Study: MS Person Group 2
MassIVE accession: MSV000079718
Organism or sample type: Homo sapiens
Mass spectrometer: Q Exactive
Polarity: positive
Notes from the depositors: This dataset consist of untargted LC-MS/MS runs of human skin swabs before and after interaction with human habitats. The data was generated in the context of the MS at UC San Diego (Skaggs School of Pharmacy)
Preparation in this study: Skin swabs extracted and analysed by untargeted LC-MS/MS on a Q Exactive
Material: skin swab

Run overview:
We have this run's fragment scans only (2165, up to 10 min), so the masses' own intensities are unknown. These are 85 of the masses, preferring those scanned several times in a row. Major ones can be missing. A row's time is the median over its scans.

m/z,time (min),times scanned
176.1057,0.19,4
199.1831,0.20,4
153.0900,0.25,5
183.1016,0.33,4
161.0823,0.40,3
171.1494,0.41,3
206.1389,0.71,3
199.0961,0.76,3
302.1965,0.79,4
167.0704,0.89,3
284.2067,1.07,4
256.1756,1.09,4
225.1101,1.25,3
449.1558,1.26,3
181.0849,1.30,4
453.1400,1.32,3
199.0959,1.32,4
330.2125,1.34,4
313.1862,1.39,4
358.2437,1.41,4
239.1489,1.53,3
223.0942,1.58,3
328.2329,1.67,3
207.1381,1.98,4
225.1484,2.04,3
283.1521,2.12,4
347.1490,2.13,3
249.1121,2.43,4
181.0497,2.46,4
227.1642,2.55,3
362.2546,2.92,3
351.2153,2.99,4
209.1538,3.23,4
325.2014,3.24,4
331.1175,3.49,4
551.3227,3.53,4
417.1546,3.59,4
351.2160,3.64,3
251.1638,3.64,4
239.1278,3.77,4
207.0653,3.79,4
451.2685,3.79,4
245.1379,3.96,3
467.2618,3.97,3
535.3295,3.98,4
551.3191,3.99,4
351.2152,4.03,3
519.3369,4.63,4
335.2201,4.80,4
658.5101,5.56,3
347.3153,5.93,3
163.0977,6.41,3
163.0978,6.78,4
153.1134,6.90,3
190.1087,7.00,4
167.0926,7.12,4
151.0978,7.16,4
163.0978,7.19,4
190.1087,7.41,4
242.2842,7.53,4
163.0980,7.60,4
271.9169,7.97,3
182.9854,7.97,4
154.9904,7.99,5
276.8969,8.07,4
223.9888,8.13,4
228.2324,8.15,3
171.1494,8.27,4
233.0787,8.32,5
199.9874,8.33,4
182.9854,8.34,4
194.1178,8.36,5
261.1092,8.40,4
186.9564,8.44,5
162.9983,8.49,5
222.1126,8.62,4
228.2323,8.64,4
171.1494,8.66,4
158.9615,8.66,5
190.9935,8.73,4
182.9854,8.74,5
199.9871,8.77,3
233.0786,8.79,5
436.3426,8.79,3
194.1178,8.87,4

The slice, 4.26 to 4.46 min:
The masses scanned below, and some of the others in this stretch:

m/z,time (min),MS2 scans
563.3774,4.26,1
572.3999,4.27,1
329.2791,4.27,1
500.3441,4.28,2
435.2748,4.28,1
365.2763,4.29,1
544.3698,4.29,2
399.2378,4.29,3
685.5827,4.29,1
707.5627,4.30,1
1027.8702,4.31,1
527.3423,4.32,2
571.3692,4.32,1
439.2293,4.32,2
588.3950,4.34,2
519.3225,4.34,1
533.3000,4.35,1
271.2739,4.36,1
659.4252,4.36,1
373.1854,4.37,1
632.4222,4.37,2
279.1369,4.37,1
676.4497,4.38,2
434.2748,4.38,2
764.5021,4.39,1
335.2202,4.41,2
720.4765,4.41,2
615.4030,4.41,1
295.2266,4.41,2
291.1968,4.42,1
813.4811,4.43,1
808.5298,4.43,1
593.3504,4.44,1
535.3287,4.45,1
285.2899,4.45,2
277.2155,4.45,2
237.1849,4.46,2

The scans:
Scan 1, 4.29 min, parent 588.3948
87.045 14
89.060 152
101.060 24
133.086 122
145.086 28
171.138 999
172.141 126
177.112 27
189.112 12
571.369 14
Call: Ion C27H58NO12+, likely [M+NH4]+ of C27H54O12; structure open. Likely class: Glycerolipids.
Chance of each structure for C27H54O12 [M+NH4]+: CCCCCCCC(=O)OCCOCCOCCOCCOCC(O)COCCOCCOCCOCCO 48%; CCCCCCCC(=O)OCCOCCOCCOCCOCCOCCOCCOCCOCC(O)CO 8%; other 44%
Peak assignments: 89.060 C4H9O2+; 133.086 C6H13O3+; 171.138 C10H19O2+

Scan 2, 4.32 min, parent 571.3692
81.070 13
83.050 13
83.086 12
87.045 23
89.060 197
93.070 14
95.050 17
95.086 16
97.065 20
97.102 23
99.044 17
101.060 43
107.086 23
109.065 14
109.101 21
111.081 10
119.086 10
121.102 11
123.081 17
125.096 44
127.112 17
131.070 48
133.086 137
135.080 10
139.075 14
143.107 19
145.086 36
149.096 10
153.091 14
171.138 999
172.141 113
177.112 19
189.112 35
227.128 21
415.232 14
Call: Comes out with scan 1, and the two masses fit one molecule, C27H54O12, as [M+NH4]+ there and [M+H]+ here. Tentatively CCCCCCCC(=O)OCCOCCOCCOCCOCC(O)COCCOCCOCCOCCO or a related isomer (C27H54O12, [M+H]+). Likely class: Glycerolipids.
Chance of each structure for C27H54O12 [M+H]+: CCCCCCCC(=O)OCCOCCOCCOCCOCC(O)COCCOCCOCCOCCO 41%; CCCCCCCC(=O)OCCOCCOCCOCCOCCOCCOCCOCCOCC(O)CO 5%; other 54%
Peak assignments: 89.060 C4H9O2+; 101.060 C5H9O2+; 131.070 C6H11O3+; 133.086 C6H13O3+; 171.138 C10H19O2+

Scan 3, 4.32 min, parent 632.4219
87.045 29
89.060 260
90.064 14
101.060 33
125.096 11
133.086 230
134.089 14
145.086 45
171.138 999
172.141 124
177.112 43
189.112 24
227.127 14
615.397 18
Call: Ion C29H62NO13+, likely [M+NH4]+ of C29H58O13; structure open. Likely class: Glycerolipids.
Chance of each structure for C29H58O13 [M+NH4]+: CCCCCCCC(=O)OCCOCCOCCOCCOCCOCC(O)COCCOCCOCCOCCO (in silico) 9%; CCCCCCCC(=O)OCCOCCOCCOCCOCCOCCOCCOCCOCCOCC(O)CO (in silico) 6%; other 85%
Peak assignments: 89.060 C4H9O2+; 133.086 C6H13O3+; 145.086 C7H13O3+; 171.138 C10H19O2+; 177.112 C8H17O4+

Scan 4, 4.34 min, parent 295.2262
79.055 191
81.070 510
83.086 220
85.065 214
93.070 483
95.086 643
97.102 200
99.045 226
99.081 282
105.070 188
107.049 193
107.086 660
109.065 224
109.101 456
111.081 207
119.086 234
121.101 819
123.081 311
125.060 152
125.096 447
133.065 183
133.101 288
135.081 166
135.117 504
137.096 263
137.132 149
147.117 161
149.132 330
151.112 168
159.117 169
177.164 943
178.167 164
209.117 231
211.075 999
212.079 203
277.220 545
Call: Ion C18H31O3+, likely [M+H]+ of C18H30O3; structure open.
Peak assignments: 79.055 C6H7+; 81.070 C6H9+; 83.086 C6H11+; 85.065 C5H9O+; 93.070 C7H9+; 95.086 C7H11+; 97.102 C7H13+; 99.045 C5H7O2+; 99.081 C6H11O+; 105.070 C8H9+; 107.049 C7H7O+; 107.086 C8H11+; 109.065 C7H9O+; 109.101 C8H13+; 111.081 C7H11O+; 119.086 C9H11+; 121.101 C9H13+; 125.060 C7H9O2+; 133.065 C9H9O+; 133.101 C10H13+; 135.081 C9H11O+; 135.117 C10H15+; 137.096 C9H13O+; 137.132 C10H17+; 147.117 C11H15+; 149.132 C11H17+; 151.112 C10H15O+; 159.117 C12H15+; 177.164 C13H21+; 209.117 C12H17O3+

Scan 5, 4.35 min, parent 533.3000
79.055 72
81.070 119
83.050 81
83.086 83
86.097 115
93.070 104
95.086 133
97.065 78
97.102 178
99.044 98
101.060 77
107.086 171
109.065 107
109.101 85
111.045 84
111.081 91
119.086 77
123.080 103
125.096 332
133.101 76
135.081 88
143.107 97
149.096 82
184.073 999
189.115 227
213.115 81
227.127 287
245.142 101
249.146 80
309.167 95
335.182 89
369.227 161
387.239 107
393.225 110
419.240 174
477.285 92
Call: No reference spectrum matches. Formula: undetermined. Low-mass fragments fit 149.096 C10H13O+, 143.107 C8H15O2+, 135.081 C9H11O+, 133.101 C10H13+, 119.086 C9H11+, 111.081 C7H11O+, 111.045 C6H7O2+, 109.101 C8H13+, 109.065 C7H9O+, 107.086 C8H11+, 101.060 C5H9O2+, 99.044 C5H7O2+, 97.102 C7H13+, 97.065 C6H9O+, 95.086 C7H11+, 93.070 C7H9+, 86.097 C5H12N+, 83.086 C6H11+, 83.050 C5H7O+, 81.070 C6H9+, 79.055 C6H7+.

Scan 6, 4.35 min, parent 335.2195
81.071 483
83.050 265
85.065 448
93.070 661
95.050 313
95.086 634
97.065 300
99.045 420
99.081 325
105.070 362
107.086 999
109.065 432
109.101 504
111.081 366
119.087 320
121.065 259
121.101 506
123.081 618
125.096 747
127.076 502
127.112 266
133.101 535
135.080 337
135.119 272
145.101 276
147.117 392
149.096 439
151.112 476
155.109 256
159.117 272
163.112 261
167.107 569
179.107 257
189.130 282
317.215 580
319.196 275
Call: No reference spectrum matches. Formula candidates: C18H32NaO4+, score 0.15. Low-mass fragments fit 159.117 C12H15+, 151.112 C10H15O+, 133.101 C10H13+, 127.112 C8H15O+, 127.076 C7H11O2+, 121.101 C9H13+, 121.065 C8H9O+, 111.081 C7H11O+, 109.101 C8H13+, 109.065 C7H9O+, 107.086 C8H11+, 105.070 C8H9+, 99.081 C6H11O+, 99.045 C5H7O2+, 97.065 C6H9O+, 95.086 C7H11+, 95.050 C6H7O+, 93.070 C7H9+, 85.065 C5H9O+, 83.050 C5H7O+, 81.071 C6H9+.

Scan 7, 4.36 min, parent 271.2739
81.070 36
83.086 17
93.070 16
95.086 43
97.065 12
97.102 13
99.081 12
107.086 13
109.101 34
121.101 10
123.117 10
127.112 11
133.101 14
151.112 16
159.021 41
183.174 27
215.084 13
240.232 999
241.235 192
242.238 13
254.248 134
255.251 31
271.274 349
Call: Ion C16H35N2O+, likely [M+H]+ of C16H34N2O; structure open.
Chance of each structure for C16H34N2O [M+H]+: N-[3-(methylamino)propyl]dodecanamide, CCCCCCCCCCCC(=O)NCCCNC 25%; other 75%
Peak assignments: 95.086 C7H11+; 240.232 C15H30NO+; 254.248 C16H32NO+; 271.274 precursor

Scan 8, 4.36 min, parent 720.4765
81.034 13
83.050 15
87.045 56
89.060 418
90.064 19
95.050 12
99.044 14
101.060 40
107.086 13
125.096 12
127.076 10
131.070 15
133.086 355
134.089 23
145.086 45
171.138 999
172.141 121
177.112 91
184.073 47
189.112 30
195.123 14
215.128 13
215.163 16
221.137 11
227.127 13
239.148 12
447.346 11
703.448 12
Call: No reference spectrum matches. Formula candidates: C39H66N3O9+, score 0.08. Low-mass fragments fit 133.086 C6H13O3+, 89.060 C4H9O2+, 87.045 C4H7O2+.

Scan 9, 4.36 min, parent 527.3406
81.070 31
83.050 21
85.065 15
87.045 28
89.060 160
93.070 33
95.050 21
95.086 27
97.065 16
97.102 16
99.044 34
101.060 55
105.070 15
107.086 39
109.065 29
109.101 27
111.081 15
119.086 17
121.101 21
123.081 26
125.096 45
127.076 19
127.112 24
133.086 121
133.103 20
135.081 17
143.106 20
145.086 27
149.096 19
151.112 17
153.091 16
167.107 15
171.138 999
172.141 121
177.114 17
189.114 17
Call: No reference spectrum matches. Formula candidates: C29H51O6S+, score 0.36. Low-mass fragments fit 133.086 C6H13O3+, 101.060 C5H9O2+, 89.060 C4H9O2+.

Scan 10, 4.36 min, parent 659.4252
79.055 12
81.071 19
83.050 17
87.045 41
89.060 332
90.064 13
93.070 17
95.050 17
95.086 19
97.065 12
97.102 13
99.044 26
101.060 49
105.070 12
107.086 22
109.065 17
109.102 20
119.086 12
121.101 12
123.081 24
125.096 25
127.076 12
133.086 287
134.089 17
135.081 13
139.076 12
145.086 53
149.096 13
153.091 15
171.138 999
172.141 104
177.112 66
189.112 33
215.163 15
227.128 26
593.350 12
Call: The ion is C31H63O14+. Likely class: Glycerolipids.
Peak assignments: 87.045 C4H7O2+; 89.060 C4H9O2+; 101.060 C5H9O2+; 133.086 C6H13O3+; 145.086 C7H13O3+; 171.138 C10H19O2+; 177.112 C8H17O4+

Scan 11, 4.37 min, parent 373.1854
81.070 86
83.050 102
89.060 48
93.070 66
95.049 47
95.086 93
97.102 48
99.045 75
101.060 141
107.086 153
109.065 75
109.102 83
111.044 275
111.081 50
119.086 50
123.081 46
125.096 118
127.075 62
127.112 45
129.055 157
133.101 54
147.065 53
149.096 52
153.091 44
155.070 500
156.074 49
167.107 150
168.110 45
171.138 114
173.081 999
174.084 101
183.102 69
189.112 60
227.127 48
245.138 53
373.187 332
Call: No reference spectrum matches. Formula candidates: C18H29O8+, score 0.86. Assuming C18H29O8+: assigned ions: 245.138 C12H21O5+, 189.112 C9H17O4+, 183.102 C10H15O3+, 173.081 C8H13O4+, 171.138 C10H19O2+, 167.107 C10H15O2+, 155.070 C8H11O3+, 153.091 C9H13O2+, 149.096 C10H13O+, 147.065 C6H11O4+, 133.101 C10H13+, 129.055 C6H9O3+, 127.112 C8H15O+, 127.075 C7H11O2+, 119.086 C9H11+, 111.081 C7H11O+, 111.044 C6H7O2+, 109.102 C8H13+, 109.065 C7H9O+, 107.086 C8H11+, 101.060 C5H9O2+, 99.045 C5H7O2+, 97.102 C7H13+, 95.086 C7H11+, 95.049 C6H7O+, 93.070 C7H9+, 89.060 C4H9O2+, 83.050 C5H7O+, 81.070 C6H9+.

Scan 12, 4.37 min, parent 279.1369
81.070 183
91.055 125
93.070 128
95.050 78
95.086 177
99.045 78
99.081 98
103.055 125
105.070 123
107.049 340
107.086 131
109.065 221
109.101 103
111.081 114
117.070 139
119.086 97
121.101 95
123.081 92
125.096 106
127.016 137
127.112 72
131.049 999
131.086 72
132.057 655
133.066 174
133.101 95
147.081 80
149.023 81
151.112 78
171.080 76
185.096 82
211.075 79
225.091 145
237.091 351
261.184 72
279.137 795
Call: Tentative composition C19H19O2+.
Peak assignments: 81.070 C6H9+; 91.055 C7H7+; 93.070 C7H9+; 95.050 C6H7O+; 95.086 C7H11+; 99.045 C5H7O2+; 99.081 C6H11O+; 103.055 C8H7+; 105.070 C8H9+; 107.049 C7H7O+; 107.086 C8H11+; 109.065 C7H9O+; 109.101 C8H13+; 111.081 C7H11O+; 117.070 C9H9+; 119.086 C9H11+; 121.101 C9H13+; 131.049 C9H7O+; 131.086 C10H11+; 132.057 C9H8O+•; 133.066 C9H9O+; 133.101 C10H13+; 147.081 C10H11O+; 171.080 C12H11O+; 185.096 C13H13O+; 211.075 C14H11O2+; 225.091 C15H13O2+; 237.091 C16H13O2+; 279.137 precursor

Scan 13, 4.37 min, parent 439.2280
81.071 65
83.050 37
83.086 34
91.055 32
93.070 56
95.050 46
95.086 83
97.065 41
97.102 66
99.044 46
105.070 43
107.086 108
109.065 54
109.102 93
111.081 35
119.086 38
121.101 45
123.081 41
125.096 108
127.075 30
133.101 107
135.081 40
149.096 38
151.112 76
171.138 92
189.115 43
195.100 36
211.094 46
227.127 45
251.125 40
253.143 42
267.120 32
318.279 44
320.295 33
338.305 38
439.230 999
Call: Tentative composition C30H31O3+. Possibly formed in the source.
Peak assignments: 81.071 C6H9+; 83.050 C5H7O+; 83.086 C6H11+; 91.055 C7H7+; 93.070 C7H9+; 95.050 C6H7O+; 95.086 C7H11+; 97.065 C6H9O+; 97.102 C7H13+; 99.044 C5H7O2+; 105.070 C8H9+; 107.086 C8H11+; 109.065 C7H9O+; 109.102 C8H13+; 111.081 C7H11O+; 119.086 C9H11+; 121.101 C9H13+; 127.075 C7H11O2+; 133.101 C10H13+; 135.081 C9H11O+; 149.096 C10H13O+; 151.112 C10H15O+; 171.138 C10H19O2+; 439.230 precursor

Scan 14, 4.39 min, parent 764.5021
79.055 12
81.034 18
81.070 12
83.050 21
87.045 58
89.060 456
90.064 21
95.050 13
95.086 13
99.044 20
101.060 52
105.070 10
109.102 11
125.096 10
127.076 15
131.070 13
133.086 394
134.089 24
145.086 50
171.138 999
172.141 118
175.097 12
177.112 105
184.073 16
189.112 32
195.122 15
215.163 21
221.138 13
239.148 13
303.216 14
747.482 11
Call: Ion C35H74NO16+, likely [M+NH4]+ of C35H70O16; structure open.
Peak assignments: 87.045 C4H7O2+; 89.060 C4H9O2+; 101.060 C5H9O2+; 133.086 C6H13O3+; 145.086 C7H13O3+; 171.138 C10H19O2+; 177.112 C8H17O4+

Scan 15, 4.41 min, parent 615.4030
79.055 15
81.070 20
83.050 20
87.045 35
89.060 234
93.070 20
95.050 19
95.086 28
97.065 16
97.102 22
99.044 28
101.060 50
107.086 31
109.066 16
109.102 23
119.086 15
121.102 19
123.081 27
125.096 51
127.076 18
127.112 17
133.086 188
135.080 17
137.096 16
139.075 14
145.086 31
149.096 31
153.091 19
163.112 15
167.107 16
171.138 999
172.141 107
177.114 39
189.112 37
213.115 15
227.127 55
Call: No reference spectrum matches. Formula: undetermined. Low-mass fragments fit 133.086 C6H13O3+, 101.060 C5H9O2+, 89.060 C4H9O2+.

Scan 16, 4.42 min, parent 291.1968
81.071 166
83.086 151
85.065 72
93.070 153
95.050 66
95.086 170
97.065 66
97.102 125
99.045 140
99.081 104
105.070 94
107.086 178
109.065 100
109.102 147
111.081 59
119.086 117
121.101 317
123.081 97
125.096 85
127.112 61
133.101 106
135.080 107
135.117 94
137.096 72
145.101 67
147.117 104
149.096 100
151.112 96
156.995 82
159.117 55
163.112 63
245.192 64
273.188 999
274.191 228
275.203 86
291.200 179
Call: Tentative composition C18H27O3+. A better scan would help confirm this.
Peak assignments: 81.071 C6H9+; 83.086 C6H11+; 85.065 C5H9O+; 93.070 C7H9+; 95.050 C6H7O+; 95.086 C7H11+; 97.065 C6H9O+; 97.102 C7H13+; 99.045 C5H7O2+; 99.081 C6H11O+; 105.070 C8H9+; 107.086 C8H11+; 109.065 C7H9O+; 109.102 C8H13+; 111.081 C7H11O+; 119.086 C9H11+; 121.101 C9H13+; 127.112 C8H15O+; 133.101 C10H13+; 135.080 C9H11O+; 135.117 C10H15+; 137.096 C9H13O+; 145.101 C11H13+; 147.117 C11H15+; 149.096 C10H13O+; 151.112 C10H15O+; 159.117 C12H15+; 163.112 C11H15O+

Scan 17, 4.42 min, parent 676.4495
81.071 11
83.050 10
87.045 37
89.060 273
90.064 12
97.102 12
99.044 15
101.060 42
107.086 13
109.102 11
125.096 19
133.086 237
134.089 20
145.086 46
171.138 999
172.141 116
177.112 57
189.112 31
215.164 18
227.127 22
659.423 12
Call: Ion C31H66NO14+, likely [M+NH4]+ of C31H62O14; structure open. Likely class: Glycerolipids.
Chance of each structure for C31H62O14 [M+NH4]+: CCCCCCCC(=O)OCCOCCOCCOCCOCCOCCOCC(O)COCCOCCOCCOCCO (in silico) 11%; CCCCCCCC(=O)OCCOCCOCCOCCOCCOCCOCCOCCOCCOCCOCC(O)CO (in silico) 4%; CCCCCCCC(=O)OCCOCCOCCOCCOCCOCCOCCOCC(O)COCCOCCOCCO (in silico) 3%; other 82%
Peak assignments: 89.060 C4H9O2+; 101.060 C5H9O2+; 133.086 C6H13O3+; 145.086 C7H13O3+; 171.138 C10H19O2+; 177.112 C8H17O4+

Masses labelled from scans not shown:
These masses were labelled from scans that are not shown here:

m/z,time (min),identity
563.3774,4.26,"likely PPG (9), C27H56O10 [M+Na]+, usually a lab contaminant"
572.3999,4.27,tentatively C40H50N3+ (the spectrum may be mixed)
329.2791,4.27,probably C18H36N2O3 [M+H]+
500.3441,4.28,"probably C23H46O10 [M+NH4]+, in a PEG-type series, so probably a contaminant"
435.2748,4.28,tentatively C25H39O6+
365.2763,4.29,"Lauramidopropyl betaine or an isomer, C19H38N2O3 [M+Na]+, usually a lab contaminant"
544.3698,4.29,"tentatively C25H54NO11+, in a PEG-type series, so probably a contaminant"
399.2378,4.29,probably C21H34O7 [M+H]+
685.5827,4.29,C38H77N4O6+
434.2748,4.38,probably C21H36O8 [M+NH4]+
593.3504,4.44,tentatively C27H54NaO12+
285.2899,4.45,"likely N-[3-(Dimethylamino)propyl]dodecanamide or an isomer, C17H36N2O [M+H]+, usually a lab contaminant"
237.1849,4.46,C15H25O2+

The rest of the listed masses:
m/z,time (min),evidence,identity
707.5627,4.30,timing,"probably [2M+Na]+ of the molecule that gives 365.2763 (Lauramidopropyl betaine or an isomer), usually a lab contaminant"
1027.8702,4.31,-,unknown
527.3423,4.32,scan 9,unknown
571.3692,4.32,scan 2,"tentatively CCCCCCCC(=O)OCCOCCOCCOCCOCC(O)COCCOCCOCCOCCO or an isomer, C27H54O12 [M+H]+, usually a lab contaminant"
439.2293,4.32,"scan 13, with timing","tentatively C30H31O3+, though it may just be [M+Na]+ of the molecule that gives 434.2748 (C21H36O8)"
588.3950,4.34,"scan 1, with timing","probably [M+NH4]+ of the molecule that gives 571.3692 (tentatively CCCCCCCC(=O)OCCOCCOCCOCCOCC(O)COCCOCCOCCOCCO or an isomer), usually a lab contaminant"
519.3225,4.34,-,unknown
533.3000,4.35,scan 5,unknown
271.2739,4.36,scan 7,probably C16H34N2O [M+H]+
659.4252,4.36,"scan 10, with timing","probably [M+H]+ of the molecule that gives 676.4497 (C31H62O14), in a PEG-type series, so probably a contaminant"
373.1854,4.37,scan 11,unknown
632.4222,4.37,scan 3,"probably C29H58O13 [M+NH4]+, in a PEG-type series, so probably a contaminant"
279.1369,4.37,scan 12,tentatively C19H19O2+
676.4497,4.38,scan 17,"probably C31H62O14 [M+NH4]+, in a PEG-type series, so probably a contaminant"
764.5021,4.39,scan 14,"probably C35H70O16 [M+NH4]+, in a PEG-type series, so probably a contaminant"
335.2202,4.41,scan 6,unknown
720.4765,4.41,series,"probably an ethoxylated polymer, one of a series 44.026 Da apart in neutral mass"
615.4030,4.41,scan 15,unknown
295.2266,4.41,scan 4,probably C18H30O3 [M+H]+
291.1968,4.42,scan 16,tentatively C18H27O3+
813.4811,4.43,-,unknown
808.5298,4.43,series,"probably an ethoxylated polymer, one of a series 44.026 Da apart in neutral mass"
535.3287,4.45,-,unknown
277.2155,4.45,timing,probably [M+H-H2O]+ of the molecule that gives 295.2266 (C18H30O3)

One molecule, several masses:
- At 4.29 min, 2 masses probably come from one molecule, Lauramidopropyl betaine or an isomer (C19H38N2O3), usually a lab contaminant: 365.2763 [M+Na]+ and 707.5627 [2M+Na]+.
- At 4.32 min, 2 masses probably come from one molecule, tentatively CCCCCCCC(=O)OCCOCCOCCOCCOCC(O)COCCOCCOCCOCCO or an isomer (C27H54O12), usually a lab contaminant: 571.3692 [M+H]+ and 588.3950 [M+NH4]+.
- At 4.38 min, 2 masses probably come from one molecule, C31H62O14, in a PEG-type series, so probably a contaminant: 676.4497 [M+NH4]+ and 659.4252 [M+H]+.
- At 4.41 min, 2 masses probably come from one molecule, C18H30O3: 295.2266 [M+H]+ and 277.2155 [M+H-H2O]+.